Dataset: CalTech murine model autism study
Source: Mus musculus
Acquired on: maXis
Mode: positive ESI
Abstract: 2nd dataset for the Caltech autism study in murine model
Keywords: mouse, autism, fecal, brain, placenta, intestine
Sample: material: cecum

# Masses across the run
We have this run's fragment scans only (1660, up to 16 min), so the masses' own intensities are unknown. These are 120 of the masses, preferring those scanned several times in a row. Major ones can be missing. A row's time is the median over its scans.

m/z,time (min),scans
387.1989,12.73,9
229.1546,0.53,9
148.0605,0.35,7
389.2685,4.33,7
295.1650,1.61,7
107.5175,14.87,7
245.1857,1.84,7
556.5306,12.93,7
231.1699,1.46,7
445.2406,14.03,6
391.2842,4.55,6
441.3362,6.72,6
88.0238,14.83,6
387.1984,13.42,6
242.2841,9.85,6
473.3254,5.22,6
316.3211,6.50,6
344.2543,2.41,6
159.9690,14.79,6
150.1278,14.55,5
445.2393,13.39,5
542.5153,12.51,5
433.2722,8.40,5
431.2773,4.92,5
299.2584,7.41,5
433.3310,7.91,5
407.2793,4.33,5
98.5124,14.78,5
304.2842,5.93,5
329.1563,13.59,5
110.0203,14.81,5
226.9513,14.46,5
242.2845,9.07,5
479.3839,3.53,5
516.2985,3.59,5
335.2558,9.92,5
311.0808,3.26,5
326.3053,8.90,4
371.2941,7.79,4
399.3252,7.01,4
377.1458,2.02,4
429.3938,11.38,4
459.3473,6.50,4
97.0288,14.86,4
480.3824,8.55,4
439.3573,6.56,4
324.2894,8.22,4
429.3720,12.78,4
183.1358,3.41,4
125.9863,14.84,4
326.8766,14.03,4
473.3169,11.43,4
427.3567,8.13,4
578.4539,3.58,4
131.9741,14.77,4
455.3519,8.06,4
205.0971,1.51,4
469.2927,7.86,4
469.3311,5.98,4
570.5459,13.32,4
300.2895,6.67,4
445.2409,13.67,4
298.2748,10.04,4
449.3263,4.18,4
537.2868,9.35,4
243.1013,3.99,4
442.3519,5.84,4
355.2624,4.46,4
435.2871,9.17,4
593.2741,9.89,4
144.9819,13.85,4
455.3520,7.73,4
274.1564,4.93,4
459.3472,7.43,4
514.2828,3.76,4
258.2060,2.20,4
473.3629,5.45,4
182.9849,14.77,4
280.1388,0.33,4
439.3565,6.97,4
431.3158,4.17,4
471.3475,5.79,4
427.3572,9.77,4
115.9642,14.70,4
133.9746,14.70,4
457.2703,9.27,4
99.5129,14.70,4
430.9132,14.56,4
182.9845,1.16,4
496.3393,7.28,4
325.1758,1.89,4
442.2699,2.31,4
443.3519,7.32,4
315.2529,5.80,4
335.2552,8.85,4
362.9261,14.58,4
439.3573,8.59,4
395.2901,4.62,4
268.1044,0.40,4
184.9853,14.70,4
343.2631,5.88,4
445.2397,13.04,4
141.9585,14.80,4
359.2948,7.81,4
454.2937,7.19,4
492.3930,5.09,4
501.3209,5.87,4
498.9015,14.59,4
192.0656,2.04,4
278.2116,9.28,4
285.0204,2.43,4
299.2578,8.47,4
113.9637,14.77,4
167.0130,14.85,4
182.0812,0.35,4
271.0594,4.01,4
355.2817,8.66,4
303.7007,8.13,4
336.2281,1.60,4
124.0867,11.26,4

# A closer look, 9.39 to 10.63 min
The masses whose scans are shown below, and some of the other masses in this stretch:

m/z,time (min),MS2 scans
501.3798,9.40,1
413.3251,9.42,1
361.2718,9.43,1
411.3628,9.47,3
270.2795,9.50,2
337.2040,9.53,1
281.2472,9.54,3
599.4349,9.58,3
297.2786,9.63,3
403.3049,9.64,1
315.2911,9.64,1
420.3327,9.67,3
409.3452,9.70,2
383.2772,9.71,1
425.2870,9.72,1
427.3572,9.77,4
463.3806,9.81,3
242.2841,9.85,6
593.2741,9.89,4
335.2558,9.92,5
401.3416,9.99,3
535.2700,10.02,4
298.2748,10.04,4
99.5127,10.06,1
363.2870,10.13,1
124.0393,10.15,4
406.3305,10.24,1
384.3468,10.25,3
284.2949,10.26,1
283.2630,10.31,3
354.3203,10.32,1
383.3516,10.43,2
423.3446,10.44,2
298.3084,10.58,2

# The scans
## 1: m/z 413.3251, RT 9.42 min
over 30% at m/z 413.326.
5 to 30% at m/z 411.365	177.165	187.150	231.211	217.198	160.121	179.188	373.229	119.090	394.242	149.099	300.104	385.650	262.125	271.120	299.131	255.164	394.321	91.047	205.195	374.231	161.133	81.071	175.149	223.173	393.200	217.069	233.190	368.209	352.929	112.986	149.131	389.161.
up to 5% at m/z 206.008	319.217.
Fragments with one fitting formula: 161.133 C12H17+, 81.071 C6H9+.

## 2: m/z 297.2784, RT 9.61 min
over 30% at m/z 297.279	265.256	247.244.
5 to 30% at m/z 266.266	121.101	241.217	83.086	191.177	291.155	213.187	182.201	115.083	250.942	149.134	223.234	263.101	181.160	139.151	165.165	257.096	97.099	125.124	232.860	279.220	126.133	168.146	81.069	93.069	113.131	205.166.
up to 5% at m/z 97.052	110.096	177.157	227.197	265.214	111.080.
Ion formula C19H37O2+; adduct and structure open.

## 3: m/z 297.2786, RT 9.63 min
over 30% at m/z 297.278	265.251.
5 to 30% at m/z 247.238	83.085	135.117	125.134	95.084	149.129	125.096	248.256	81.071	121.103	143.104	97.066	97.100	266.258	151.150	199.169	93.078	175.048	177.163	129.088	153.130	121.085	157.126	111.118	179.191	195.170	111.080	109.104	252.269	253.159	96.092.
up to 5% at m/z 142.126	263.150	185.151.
Ion formula C19H37O2+; adduct and structure open. Confidence 0.99.
Annotated peaks:
m/z 297.278 C19H37O2+ (precursor)
m/z 265.251 C18H33O+ (loss of CH4O)
m/z 199.169 C12H23O2+ (loss of C7H14)
m/z 135.117 C10H15+
m/z 125.096 C8H13O+
m/z 111.080 C7H11O+
m/z 97.100 C7H13+
m/z 83.085 C6H11+
m/z 81.071 C6H9+

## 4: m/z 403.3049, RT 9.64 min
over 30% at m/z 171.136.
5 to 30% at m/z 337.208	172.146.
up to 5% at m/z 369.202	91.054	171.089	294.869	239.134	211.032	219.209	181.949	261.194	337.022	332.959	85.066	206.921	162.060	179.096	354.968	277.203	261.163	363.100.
Tentatively Triethylene glycol bis(2-ethylhexanoate), CCCCC(CC)C(=O)OCCOCCOCCOC(=O)C(CC)CCCC (C22H42O6, [M+H]+). Confidence 0.61.
Ranked candidates for C22H42O6 [M+H]+:
Triethylene glycol bis(2-ethylhexanoate), CCCCC(CC)C(=O)OCCOCCOCCOC(=O)C(CC)CCCC (61%)
other (39%)
Annotated peaks:
m/z 171.136 C10H19O2+
m/z 91.054 C7H7+

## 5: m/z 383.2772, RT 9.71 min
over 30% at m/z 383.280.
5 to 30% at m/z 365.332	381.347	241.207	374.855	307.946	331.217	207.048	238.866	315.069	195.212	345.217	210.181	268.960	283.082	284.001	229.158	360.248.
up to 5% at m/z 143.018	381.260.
Ion formula probably C20H40NaO5+. This ion alone may not settle the call.

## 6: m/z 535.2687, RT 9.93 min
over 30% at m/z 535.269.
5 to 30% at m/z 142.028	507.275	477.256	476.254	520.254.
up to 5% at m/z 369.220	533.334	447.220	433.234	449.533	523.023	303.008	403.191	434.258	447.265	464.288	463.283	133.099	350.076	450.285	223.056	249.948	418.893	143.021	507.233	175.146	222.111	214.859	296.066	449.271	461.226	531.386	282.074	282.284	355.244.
Precursor loses CO to 507.275.

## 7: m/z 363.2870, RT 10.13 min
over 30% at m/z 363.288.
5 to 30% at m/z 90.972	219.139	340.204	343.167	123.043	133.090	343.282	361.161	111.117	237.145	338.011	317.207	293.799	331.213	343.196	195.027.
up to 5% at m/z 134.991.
Ion formula C21H40NaO3+; adduct and structure open. This ion alone may not settle the call.

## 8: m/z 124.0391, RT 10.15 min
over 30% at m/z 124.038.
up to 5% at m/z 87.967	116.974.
Ion formula C6H6NO2+; adduct and structure open. This scan alone may not settle the call.

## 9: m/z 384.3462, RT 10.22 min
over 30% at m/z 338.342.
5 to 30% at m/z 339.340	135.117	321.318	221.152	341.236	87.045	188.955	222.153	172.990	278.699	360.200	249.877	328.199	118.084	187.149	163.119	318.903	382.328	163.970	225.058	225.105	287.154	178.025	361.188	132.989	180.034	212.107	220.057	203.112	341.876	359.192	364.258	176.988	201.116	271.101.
Ion formula probably C23H46NO3+.

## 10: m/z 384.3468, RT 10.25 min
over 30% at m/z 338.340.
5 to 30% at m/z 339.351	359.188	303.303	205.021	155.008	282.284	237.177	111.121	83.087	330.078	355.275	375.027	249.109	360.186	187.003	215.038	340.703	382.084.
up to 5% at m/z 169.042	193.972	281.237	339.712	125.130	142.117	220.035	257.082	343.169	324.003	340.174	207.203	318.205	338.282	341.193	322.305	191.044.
Ion formula C23H46NO3+; adduct and structure open. Confidence 0.99.
Annotated peaks:
m/z 338.340 C22H44NO+ (loss of CH2O2)
m/z 303.303 C22H39+

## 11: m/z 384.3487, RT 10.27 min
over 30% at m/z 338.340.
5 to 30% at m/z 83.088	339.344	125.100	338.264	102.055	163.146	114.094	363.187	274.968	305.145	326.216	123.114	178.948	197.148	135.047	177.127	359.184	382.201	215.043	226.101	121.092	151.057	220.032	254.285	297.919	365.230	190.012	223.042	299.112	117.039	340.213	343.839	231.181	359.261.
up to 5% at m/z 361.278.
Ion formula probably C23H46NO3+. Some main peaks are unassigned, so the spectrum may be mixed.

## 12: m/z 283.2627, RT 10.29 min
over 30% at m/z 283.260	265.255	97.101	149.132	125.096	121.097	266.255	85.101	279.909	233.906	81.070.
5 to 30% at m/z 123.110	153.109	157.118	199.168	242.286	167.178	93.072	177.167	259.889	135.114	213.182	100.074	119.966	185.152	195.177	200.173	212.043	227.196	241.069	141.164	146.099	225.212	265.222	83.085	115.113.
Ion formula C18H35O2+; adduct and structure open. Some main peaks are unassigned, so the spectrum may be mixed.

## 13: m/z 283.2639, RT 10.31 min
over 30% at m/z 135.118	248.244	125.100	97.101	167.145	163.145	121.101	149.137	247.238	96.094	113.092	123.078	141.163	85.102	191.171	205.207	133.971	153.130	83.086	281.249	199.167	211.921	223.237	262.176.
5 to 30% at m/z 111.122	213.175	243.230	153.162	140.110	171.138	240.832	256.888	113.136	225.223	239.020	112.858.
Fragments with one fitting formula: 141.163 C10H21+, 97.101 C7H13+, 85.102 C6H13+, 83.086 C6H11+.

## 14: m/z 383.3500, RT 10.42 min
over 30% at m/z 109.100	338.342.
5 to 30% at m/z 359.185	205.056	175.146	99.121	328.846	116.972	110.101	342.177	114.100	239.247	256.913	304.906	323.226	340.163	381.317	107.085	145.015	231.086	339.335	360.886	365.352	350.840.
C24H47O3+; most likely C24H46O3 as [M+H]+. No structure assigned. This scan alone may not settle the call. Confidence 0.73.
Annotated peaks:
m/z 109.100 C8H13+
m/z 107.085 C8H11+

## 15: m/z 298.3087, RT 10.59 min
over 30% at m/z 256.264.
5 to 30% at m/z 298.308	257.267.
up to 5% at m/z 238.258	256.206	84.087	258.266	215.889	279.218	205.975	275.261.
C19H40NO+; most likely C19H39NO as [M+H]+. No structure assigned. This scan alone may not settle the call. Confidence 0.89.
Annotated peaks:
m/z 298.308 C19H40NO+ (precursor)
m/z 256.264 C16H34NO+ (loss of C3H6)

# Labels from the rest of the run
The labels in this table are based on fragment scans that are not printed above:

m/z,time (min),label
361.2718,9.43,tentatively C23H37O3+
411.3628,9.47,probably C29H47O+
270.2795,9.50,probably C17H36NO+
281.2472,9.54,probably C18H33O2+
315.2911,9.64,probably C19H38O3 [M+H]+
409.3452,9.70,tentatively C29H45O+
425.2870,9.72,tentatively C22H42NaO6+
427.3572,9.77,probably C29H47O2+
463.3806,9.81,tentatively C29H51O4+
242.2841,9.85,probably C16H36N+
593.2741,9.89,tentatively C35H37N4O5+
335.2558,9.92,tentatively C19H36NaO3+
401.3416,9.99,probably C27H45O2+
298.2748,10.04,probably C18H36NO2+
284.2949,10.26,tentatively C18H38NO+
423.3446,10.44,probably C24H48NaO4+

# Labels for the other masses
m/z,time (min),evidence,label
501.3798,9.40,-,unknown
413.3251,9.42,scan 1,unknown
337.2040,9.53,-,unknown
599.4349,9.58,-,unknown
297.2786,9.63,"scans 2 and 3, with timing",probably [M+H-H2O]+ of the molecule that gives 315.2911 (C19H38O3)
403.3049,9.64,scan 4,"tentatively Triethylene glycol bis(2-ethylhexanoate), C22H42O6 [M+H]+, usually a lab contaminant"
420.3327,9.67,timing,"probably [M+NH4]+ of the molecule that gives 403.3049 (tentatively Triethylene glycol bis(2-ethylhexanoate)), usually a lab contaminant"
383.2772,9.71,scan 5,tentatively C20H40NaO5+
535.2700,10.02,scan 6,unknown
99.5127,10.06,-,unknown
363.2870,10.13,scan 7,probably C21H40NaO3+
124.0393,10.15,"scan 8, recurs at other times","probably C6H6NO2+ (perhaps background, or a peak's tail)"
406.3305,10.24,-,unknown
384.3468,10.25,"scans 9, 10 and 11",tentatively C23H46NO3+
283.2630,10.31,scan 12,probably C18H35O2+ (the spectrum may be mixed)
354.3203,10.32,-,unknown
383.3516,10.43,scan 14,probably C24H46O3 [M+H]+
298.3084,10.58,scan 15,probably C19H39NO [M+H]+

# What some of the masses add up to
- At 9.64 min, 2 masses probably come from one molecule, tentatively Triethylene glycol bis(2-ethylhexanoate) (C22H42O6), usually a lab contaminant: 403.3049 [M+H]+ and 420.3327 [M+NH4]+.
- At 9.64 min, 2 masses probably come from one molecule, C19H38O3: 315.2911 [M+H]+ and 297.2786 [M+H-H2O]+.